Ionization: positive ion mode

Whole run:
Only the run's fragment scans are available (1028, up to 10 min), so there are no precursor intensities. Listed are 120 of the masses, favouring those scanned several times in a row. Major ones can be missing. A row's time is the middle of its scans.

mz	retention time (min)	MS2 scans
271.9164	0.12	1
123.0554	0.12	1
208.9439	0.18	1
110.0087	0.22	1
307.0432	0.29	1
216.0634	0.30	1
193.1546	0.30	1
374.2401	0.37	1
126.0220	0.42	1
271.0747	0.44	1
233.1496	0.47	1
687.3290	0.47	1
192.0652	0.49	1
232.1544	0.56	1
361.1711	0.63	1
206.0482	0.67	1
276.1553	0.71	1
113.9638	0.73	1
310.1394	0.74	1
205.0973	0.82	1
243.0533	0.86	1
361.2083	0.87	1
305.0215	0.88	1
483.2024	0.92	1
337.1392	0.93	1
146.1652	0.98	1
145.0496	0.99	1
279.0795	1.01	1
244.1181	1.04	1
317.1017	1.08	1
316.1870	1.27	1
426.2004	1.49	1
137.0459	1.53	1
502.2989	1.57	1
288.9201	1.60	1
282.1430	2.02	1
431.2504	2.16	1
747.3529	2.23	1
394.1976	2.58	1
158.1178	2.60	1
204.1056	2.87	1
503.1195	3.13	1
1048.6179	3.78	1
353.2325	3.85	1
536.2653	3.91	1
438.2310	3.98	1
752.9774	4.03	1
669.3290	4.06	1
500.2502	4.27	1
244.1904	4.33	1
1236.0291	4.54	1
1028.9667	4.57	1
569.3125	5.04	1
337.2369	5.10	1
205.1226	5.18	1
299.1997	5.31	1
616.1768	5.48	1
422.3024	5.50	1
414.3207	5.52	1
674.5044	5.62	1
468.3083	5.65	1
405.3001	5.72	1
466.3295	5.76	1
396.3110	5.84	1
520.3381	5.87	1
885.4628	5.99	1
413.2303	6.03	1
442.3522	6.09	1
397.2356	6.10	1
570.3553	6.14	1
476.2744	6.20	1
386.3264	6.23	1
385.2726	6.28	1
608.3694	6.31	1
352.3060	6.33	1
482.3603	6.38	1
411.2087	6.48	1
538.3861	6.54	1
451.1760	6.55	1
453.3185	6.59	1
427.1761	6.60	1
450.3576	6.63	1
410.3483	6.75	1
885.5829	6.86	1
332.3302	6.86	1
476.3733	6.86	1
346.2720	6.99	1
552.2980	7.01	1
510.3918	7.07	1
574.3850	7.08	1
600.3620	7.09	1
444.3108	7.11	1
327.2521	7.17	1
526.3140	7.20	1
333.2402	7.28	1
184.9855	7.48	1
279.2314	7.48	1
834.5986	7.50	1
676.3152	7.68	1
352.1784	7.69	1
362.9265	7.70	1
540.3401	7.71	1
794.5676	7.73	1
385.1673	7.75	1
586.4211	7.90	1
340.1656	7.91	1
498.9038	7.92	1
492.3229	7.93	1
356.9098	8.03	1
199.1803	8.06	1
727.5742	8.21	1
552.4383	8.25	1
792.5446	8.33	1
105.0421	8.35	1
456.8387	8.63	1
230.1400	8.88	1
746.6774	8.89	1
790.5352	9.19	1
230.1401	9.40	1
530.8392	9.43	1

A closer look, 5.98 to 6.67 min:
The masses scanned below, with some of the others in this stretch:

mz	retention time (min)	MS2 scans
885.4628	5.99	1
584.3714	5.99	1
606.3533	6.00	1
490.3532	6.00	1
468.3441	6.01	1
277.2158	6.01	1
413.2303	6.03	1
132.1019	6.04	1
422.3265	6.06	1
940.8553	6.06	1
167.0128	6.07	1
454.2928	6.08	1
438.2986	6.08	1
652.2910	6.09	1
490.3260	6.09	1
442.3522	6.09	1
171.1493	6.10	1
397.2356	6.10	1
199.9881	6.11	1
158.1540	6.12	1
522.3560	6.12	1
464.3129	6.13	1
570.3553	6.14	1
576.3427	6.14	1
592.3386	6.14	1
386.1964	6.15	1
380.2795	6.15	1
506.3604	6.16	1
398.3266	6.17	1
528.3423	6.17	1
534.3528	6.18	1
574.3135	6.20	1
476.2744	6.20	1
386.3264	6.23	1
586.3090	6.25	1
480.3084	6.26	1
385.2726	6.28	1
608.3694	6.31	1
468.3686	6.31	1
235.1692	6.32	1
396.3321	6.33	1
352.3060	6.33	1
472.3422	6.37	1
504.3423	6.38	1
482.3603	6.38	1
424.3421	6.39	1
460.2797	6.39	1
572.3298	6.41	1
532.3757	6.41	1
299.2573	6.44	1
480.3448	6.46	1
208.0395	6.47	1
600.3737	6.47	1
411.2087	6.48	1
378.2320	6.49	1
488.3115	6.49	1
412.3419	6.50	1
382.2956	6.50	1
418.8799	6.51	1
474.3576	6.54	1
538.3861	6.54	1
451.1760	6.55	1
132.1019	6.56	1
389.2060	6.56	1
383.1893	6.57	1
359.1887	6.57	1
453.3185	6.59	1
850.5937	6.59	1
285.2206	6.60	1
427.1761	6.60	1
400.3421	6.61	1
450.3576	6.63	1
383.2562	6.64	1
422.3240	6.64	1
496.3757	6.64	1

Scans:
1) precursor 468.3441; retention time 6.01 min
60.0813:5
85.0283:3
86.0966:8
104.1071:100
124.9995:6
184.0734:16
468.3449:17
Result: Likely the lipid LPC O-15:0 (C23H50NO6P, [M+H]+).
Peak formulas, by exact mass:
60.0813 = C3H10N+
86.0966 = C5H12N+
104.1071 = C5H14NO+
124.9995 = C2H6O4P+
184.0734 = C5H15NO4P+
468.3449 = C23H51NO6P+ (precursor)

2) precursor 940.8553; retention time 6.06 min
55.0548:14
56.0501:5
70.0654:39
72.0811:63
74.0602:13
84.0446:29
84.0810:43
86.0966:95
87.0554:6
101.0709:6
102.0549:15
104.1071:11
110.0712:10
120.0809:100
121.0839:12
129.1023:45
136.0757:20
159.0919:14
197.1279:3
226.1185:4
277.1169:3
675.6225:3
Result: Low-mass fragments fit 159.0919 C10H11N2+, 136.0757 C8H10NO+, 129.1023 C6H13N2O+, 120.0809 C8H10N+, 110.0712 C5H8N3+, 104.1071 C5H14NO+, 102.0549 C4H8NO2+, 101.0709 C4H9N2O+, 87.0554 C3H7N2O+, 86.0966 C5H12N+, 84.0810 C5H10N+, 84.0446 C4H6NO+, 74.0602 C3H8NO+, 72.0811 C4H10N+, 70.0654 C4H8N+, 56.0501 C3H6N+, 55.0548 C4H7+.

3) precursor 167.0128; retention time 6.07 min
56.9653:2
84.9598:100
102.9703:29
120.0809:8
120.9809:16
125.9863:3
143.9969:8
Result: Reads as inorganic or metal-containing ion.

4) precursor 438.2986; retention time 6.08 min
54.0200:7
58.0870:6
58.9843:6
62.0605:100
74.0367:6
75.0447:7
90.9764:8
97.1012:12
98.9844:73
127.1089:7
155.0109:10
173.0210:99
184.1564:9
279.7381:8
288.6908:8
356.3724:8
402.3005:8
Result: C21H45NO6P+; most likely C21H44NO6P as [M+H]+. No structure assigned. Likely class: Glycerophospholipids.
Peak formulas, by exact mass:
62.0605 = C2H8NO+
75.0447 = C3H7O2+
97.1012 = C7H13+
98.9844 = H4O4P+
155.0109 = C3H8O5P+
173.0210 = C3H10O6P+

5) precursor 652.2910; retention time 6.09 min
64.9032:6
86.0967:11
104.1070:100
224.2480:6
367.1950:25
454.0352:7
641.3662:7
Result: Formula candidates: C39H42NO8+ 0.33. Low-mass fragments fit 104.1070 C5H14NO+, 86.0967 C5H12N+.

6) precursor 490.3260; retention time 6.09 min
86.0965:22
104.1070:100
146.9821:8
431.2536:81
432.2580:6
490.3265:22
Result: Elutes with scan 1, and together they fit one molecule, C23H50NO6P, as [M+H]+ there and [M+Na]+ here. Likely the lipid LPC O-15:0 (C23H50NO6P, [M+Na]+).
Peak formulas, by exact mass:
86.0965 = C5H12N+
104.1070 = C5H14NO+
146.9821 = C2H5NaO4P+
431.2536 = C20H41NaO6P+
490.3265 = C23H50NNaO6P+ (precursor)

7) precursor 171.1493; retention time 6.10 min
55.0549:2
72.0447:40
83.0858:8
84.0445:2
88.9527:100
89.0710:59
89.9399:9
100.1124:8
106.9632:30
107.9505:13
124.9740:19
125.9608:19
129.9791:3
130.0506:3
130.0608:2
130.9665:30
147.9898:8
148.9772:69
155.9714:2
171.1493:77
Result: C9H19N2O+; most likely C9H18N2O as [M+H]+. No structure assigned. Much of the strong signal is not assigned to this ion.

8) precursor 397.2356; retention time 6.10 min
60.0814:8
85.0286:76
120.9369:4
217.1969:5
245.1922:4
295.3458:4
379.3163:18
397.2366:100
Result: Low-mass fragments fit 85.0286 C4H5O2+, 60.0814 C3H10N+.

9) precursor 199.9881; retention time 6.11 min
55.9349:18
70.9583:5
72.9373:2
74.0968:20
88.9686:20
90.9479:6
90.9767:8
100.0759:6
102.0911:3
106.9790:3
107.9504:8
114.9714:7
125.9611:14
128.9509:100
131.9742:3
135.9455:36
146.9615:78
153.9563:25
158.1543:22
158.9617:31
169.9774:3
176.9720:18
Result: Reads as inorganic or metal-containing ion.

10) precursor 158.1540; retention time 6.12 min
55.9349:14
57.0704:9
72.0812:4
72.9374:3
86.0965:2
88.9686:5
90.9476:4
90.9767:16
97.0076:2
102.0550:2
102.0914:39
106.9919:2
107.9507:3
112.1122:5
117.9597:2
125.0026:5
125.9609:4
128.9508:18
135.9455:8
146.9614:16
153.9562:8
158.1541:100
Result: C9H20NO+; most likely C9H19NO as [M+H]+. No structure assigned.

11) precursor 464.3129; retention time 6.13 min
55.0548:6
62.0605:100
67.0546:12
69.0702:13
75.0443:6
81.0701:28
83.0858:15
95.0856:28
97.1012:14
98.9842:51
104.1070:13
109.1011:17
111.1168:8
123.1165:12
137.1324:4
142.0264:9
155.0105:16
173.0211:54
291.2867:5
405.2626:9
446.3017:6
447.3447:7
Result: Tentatively the lipid LPE O-18:2 (C23H46NO6P, [M+H]+).
Peak formulas, by exact mass:
55.0548 = C4H7+
62.0605 = C2H8NO+
67.0546 = C5H7+
69.0702 = C5H9+
75.0443 = C3H7O2+
81.0701 = C6H9+
83.0858 = C6H11+
95.0856 = C7H11+
97.1012 = C7H13+
98.9842 = H4O4P+
104.1070 = C5H14NO+
109.1011 = C8H13+
111.1168 = C8H15+
123.1165 = C9H15+
142.0264 = C2H9NO4P+
155.0105 = C3H8O5P+
173.0211 = C3H10O6P+
446.3017 = C23H45NO5P+

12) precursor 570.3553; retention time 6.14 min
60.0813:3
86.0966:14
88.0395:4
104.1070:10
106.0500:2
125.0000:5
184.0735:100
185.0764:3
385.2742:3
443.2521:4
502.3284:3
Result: Level 3: LPC 22:5 | C30H52NO7P | [M+H]+.
Peak formulas, by exact mass:
86.0966 = C5H12N+
88.0395 = C3H6NO2+
104.1070 = C5H14NO+
125.0000 = C2H6O4P+
184.0735 = C5H15NO4P+

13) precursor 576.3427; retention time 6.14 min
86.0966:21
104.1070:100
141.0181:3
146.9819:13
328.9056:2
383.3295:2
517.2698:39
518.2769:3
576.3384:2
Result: Tentative composition C30H52NNaO6P+. Likely class: Glycerophospholipids. This ion alone may not settle the call.
Peak formulas, by exact mass:
86.0966 = C5H12N+
104.1070 = C5H14NO+
146.9819 = C2H5NaO4P+
517.2698 = C27H43NaO6P+
576.3384 = C30H52NNaO6P+ (precursor)

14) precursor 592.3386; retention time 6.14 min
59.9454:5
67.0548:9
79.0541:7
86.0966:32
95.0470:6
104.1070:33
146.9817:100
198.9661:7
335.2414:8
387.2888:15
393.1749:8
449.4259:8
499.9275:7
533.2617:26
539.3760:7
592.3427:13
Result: Comes out with scan 12, and together they fit one molecule, C30H52NO7P, as [M+H]+ there and [M+Na]+ here. Likely the lipid LPC 22:5 (C30H52NO7P, [M+Na]+).
Peak formulas, by exact mass:
67.0548 = C5H7+
79.0541 = C6H7+
86.0966 = C5H12N+
95.0470 = C4H8NaO+
104.1070 = C5H14NO+
146.9817 = C2H5NaO4P+
592.3427 = C30H52NNaO7P+ (precursor)

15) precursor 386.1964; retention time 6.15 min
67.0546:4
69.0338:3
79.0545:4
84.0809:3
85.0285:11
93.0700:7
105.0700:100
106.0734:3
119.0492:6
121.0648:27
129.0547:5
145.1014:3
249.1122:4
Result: C22H28NO5+; most likely C22H24O5 as [M+NH4]+. No structure assigned.
Chance of each structure for C22H24O5 [M+NH4]+:
Cc1ccc(C2OCC3OC4COC(c5ccc(C)cc5)OC4C3O2)cc1 (in silico) 12%
not listed 88%
Peak formulas, by exact mass:
79.0545 = C6H7+
85.0285 = C4H5O2+
93.0700 = C7H9+
105.0700 = C8H9+
119.0492 = C8H7O+
121.0648 = C8H9O+
129.0547 = C6H9O3+

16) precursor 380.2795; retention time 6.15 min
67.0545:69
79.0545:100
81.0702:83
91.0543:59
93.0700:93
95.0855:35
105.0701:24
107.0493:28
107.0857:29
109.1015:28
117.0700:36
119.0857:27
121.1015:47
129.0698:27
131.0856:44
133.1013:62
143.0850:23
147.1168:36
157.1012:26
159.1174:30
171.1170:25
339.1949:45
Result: C22H38NO4+; most likely C22H34O4 as [M+NH4]+. No structure assigned.
Peak formulas, by exact mass:
67.0545 = C5H7+
79.0545 = C6H7+
81.0702 = C6H9+
91.0543 = C7H7+
93.0700 = C7H9+
95.0855 = C7H11+
105.0701 = C8H9+
107.0493 = C7H7O+
107.0857 = C8H11+
109.1015 = C8H13+
117.0700 = C9H9+
119.0857 = C9H11+
121.1015 = C9H13+
129.0698 = C10H9+
131.0856 = C10H11+
133.1013 = C10H13+
143.0850 = C11H11+
147.1168 = C11H15+
157.1012 = C12H13+
159.1174 = C12H15+
171.1170 = C13H15+

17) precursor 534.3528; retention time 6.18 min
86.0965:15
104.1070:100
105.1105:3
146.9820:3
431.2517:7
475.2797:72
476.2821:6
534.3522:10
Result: C25H54NNaO7P+; most likely C25H54NO7P as [M+Na]+. No structure assigned. Likely class: Glycerophospholipids.
Peak formulas, by exact mass:
86.0965 = C5H12N+
104.1070 = C5H14NO+
431.2517 = C20H41NaO6P+
475.2797 = C22H45NaO7P+
534.3522 = C25H54NNaO7P+ (precursor)

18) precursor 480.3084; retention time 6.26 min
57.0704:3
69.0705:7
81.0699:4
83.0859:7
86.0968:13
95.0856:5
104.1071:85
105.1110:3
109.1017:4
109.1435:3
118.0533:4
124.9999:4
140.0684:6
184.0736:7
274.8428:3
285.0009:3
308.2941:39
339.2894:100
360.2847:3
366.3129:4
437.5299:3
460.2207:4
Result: Ion formula C23H47NO7P+; adduct and structure open. Likely class: Glycerophospholipids.
Peak formulas, by exact mass:
69.0705 = C5H9+
81.0699 = C6H9+
83.0859 = C6H11+
86.0968 = C5H12N+
95.0856 = C7H11+
104.1071 = C5H14NO+
109.1017 = C8H13+
184.0736 = C5H15NO4P+
308.2941 = C20H38NO+
339.2894 = C21H39O3+
366.3129 = C19H45NO3P+

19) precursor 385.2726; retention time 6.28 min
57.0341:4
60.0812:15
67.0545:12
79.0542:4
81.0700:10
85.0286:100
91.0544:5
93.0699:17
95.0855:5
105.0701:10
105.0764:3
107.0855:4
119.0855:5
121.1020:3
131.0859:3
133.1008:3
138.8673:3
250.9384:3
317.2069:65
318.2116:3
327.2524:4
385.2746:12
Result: Ion formula C25H37O3+; adduct and structure open.
Peak formulas, by exact mass:
57.0341 = C3H5O+
67.0545 = C5H7+
79.0542 = C6H7+
81.0700 = C6H9+
85.0286 = C4H5O2+
91.0544 = C7H7+
93.0699 = C7H9+
95.0855 = C7H11+
105.0701 = C8H9+
107.0855 = C8H11+
119.0855 = C9H11+
385.2746 = C25H37O3+ (precursor)

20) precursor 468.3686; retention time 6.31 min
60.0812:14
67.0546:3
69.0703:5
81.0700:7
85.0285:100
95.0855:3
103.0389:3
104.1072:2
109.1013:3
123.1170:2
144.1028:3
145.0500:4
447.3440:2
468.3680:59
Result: Level 3: CAR 20:2;O | C27H49NO5 | [M+H]+.
Peak formulas, by exact mass:
60.0812 = C3H10N+
69.0703 = C5H9+
81.0700 = C6H9+
85.0285 = C4H5O2+
468.3680 = C27H50NO5+ (precursor)

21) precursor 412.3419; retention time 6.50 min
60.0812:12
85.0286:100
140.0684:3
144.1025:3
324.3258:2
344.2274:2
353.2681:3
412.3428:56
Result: Level 3: CAR 17:1 | C24H45NO4 | [M+H]+.
Peak formulas, by exact mass:
60.0812 = C3H10N+
85.0286 = C4H5O2+
412.3428 = C24H46NO4+ (precursor)

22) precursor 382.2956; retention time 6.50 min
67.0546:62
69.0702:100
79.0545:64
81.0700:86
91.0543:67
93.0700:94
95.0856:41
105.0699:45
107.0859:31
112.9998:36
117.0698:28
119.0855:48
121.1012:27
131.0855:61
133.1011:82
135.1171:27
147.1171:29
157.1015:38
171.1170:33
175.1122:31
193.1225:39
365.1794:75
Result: C22H40NO4+; most likely C22H36O4 as [M+NH4]+. No structure assigned.
Chance of each structure for C22H36O4 [M+NH4]+:
Ciprostene (calcium salt), CCCCCC(O)C=CC1C(O)CC2(C)CC(=CCCCC(=O)O)CC12 17%
Clinprost, CCCCCC(O)C=CC1C(O)CC2C=C(CCCCC(=O)OC)CC21 7%
not listed 76%
Peak formulas, by exact mass:
67.0546 = C5H7+
69.0702 = C5H9+
79.0545 = C6H7+
81.0700 = C6H9+
91.0543 = C7H7+
93.0700 = C7H9+
95.0856 = C7H11+
105.0699 = C8H9+
107.0859 = C8H11+
117.0698 = C9H9+
119.0855 = C9H11+
121.1012 = C9H13+
131.0855 = C10H11+
133.1011 = C10H13+
135.1171 = C10H15+
147.1171 = C11H15+
157.1015 = C12H13+
171.1170 = C13H15+
175.1122 = C12H15O+
193.1225 = C12H17O2+

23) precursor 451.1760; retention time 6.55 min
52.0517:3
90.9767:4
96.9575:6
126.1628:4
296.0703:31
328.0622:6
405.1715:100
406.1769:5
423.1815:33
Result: Formula candidates: C21H32NaO7S+ 0.50; C24H29ClN2NaO3+ 0.10. Losses from the precursor: CO to 423.1815, CH2O2 to 405.1715.

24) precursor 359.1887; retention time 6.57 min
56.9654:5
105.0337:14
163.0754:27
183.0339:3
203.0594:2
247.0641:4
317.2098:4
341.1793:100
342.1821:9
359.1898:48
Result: Formula candidates: C21H28ClN2O+ 0.61; C18H31O5S+ 0.34. The first would be C21H27ClN2O as [M+H]+. If C21H28ClN2O+: assigned ions: 341.1793 C21H26ClN2+, 105.0337 C7H5O+. Losses from the precursor: H2O to 341.1793.

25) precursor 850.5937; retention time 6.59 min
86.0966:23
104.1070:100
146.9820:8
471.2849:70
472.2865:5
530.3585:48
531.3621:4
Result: Low-mass fragments fit 104.1070 C5H14NO+, 86.0966 C5H12N+.

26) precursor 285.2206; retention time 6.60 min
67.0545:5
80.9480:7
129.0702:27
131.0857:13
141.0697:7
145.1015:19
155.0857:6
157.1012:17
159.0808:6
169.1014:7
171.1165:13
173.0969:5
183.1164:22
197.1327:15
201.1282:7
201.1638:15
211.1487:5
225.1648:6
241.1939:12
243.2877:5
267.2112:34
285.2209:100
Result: Ion formula C20H29O+; adduct and structure open.
Peak formulas, by exact mass:
67.0545 = C5H7+
129.0702 = C10H9+
131.0857 = C10H11+
141.0697 = C11H9+
145.1015 = C11H13+
155.0857 = C12H11+
157.1012 = C12H13+
159.0808 = C11H11O+
169.1014 = C13H13+
171.1165 = C13H15+
173.0969 = C12H13O+
183.1164 = C14H15+
197.1327 = C15H17+
201.1282 = C14H17O+
201.1638 = C15H21+
211.1487 = C16H19+
225.1648 = C17H21+
267.2112 = C20H27+
285.2209 = C20H29O+ (precursor)

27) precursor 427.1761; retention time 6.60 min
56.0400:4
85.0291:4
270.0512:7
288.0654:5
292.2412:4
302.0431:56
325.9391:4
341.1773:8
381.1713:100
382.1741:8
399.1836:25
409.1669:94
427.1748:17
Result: Formula candidates: C25H23N4O3+ 0.82. The first would be C25H22N4O3 as [M+H]+. If C25H23N4O3+: assigned product ions: 409.1669 C25H21N4O2+, 399.1836 C24H23N4O2+, 381.1713 C24H21N4O+, 341.1773 C22H21N4+, 288.0654 C18H10NO3+, 85.0291 C4H5O2+. Losses from the precursor: H2O to 409.1669, CH2O2 to 381.1713.

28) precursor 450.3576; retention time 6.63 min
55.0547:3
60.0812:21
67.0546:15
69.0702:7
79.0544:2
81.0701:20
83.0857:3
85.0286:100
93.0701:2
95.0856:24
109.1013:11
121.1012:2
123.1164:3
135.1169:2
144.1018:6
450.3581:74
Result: [M+H]+ of CAR 20:3, C27H47NO4 (rule-based lipid annotation).
Peak formulas, by exact mass:
60.0812 = C3H10N+
67.0546 = C5H7+
69.0702 = C5H9+
81.0701 = C6H9+
85.0286 = C4H5O2+
95.0856 = C7H11+
109.1013 = C8H13+
144.1018 = C7H14NO2+
450.3581 = C27H48NO4+ (precursor)

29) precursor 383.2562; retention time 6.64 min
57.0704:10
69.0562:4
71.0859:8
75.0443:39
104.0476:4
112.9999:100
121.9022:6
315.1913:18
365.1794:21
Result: Formula candidates: C18H40O6P+ 0.32. Low-mass fragments fit 75.0443 C3H7O2+, 71.0859 C5H11+, 57.0704 C4H9+.

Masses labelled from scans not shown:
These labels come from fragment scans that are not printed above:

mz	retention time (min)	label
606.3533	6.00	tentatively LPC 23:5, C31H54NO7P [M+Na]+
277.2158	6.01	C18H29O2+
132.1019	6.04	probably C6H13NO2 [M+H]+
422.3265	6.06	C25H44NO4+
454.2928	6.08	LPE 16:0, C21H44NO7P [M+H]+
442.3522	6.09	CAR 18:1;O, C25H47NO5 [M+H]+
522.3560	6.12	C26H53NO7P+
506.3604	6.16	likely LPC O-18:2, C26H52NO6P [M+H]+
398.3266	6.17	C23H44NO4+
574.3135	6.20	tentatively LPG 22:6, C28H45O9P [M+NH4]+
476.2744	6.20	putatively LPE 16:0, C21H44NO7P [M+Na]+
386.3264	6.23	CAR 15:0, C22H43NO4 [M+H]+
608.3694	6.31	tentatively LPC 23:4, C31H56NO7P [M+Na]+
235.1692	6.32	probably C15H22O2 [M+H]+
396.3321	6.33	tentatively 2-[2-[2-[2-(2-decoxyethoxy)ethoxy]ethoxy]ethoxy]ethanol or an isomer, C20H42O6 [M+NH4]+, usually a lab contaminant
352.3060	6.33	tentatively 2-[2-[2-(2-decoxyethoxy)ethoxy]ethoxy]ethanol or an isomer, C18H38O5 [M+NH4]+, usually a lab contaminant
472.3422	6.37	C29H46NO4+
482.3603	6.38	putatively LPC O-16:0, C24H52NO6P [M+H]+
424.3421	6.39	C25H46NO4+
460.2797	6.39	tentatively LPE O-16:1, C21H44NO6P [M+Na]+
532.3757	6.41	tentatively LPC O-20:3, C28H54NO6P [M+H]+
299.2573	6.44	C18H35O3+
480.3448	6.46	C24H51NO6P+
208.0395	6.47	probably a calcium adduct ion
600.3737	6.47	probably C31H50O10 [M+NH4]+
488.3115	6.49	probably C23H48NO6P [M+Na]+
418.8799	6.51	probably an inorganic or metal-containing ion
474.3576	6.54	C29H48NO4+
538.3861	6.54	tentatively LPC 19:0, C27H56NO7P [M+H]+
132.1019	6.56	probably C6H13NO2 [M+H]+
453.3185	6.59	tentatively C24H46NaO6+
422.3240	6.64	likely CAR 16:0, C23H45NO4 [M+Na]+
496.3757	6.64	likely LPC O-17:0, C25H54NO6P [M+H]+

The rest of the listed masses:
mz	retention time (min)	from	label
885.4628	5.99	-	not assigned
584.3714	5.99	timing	probably [M+H]+ of the molecule that gives 606.3533 (tentatively LPC 23:5)
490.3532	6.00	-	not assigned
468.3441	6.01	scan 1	likely LPC O-15:0, C23H50NO6P [M+H]+
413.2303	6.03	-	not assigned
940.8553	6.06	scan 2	not assigned
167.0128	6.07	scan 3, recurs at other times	probably an inorganic or metal-containing ion (perhaps background, or a peak's tail)
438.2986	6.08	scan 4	probably C21H44NO6P [M+H]+
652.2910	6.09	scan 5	not assigned
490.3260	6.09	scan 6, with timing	probably [M+Na]+ of the molecule that gives 468.3441 (likely LPC O-15:0)
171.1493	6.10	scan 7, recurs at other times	probably C9H18N2O [M+H]+ (the spectrum may be mixed) (perhaps background, or a peak's tail)
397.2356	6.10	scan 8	not assigned
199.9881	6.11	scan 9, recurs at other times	probably an inorganic or metal-containing ion (perhaps background, or a peak's tail)
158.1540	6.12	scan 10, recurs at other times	probably C9H19NO [M+H]+ (perhaps background, or a peak's tail)
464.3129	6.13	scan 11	tentatively LPE O-18:2, C23H46NO6P [M+H]+
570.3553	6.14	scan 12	LPC 22:5, C30H52NO7P [M+H]+
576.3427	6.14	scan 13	tentatively C30H52NNaO6P+
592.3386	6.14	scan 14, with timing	probably [M+Na]+ of the molecule that gives 570.3553 (LPC 22:5)
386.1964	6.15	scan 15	probably C22H24O5 [M+NH4]+
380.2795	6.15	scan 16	probably C22H34O4 [M+NH4]+
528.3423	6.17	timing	probably [M+Na]+ of the molecule that gives 506.3604 (likely LPC O-18:2)
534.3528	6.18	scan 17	probably C25H54NO7P [M+Na]+
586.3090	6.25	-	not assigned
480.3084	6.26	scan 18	C23H47NO7P+
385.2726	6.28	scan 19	C25H37O3+
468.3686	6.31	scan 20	CAR 20:2;O, C27H49NO5 [M+H]+
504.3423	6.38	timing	probably [M+Na]+ of the molecule that gives 482.3603 (putatively LPC O-16:0)
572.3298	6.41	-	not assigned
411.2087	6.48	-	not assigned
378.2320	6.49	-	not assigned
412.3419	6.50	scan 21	CAR 17:1, C24H45NO4 [M+H]+
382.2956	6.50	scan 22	probably C22H36O4 [M+NH4]+
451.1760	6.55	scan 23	not assigned
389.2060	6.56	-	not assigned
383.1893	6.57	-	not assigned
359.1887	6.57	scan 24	not assigned
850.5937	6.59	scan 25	not assigned
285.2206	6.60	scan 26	C20H29O+
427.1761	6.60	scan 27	not assigned
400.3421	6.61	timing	probably [M+H]+ of the molecule that gives 422.3240 (likely CAR 16:0)
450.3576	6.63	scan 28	CAR 20:3, C27H47NO4 [M+H]+
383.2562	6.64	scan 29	not assigned

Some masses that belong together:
- At 6.00 min, 2 masses probably come from one molecule, tentatively LPC 23:5 (C31H54NO7P): 606.3533 [M+Na]+ and 584.3714 [M+H]+.
- At 6.01 min, 2 masses probably come from one molecule, likely LPC O-15:0 (C23H50NO6P): 468.3441 [M+H]+ and 490.3260 [M+Na]+.
- At 6.14 min, 2 masses probably come from one molecule, LPC 22:5 (C30H52NO7P): 570.3553 [M+H]+ and 592.3386 [M+Na]+.
- At 6.16 min, 2 masses probably come from one molecule, likely LPC O-18:2 (C26H52NO6P): 506.3604 [M+H]+ and 528.3423 [M+Na]+.
- At 6.38 min, 2 masses probably come from one molecule, putatively LPC O-16:0 (C24H52NO6P): 482.3603 [M+H]+ and 504.3423 [M+Na]+.
- At 6.64 min, 2 masses probably come from one molecule, likely CAR 16:0 (C23H45NO4): 422.3240 [M+Na]+ and 400.3421 [M+H]+.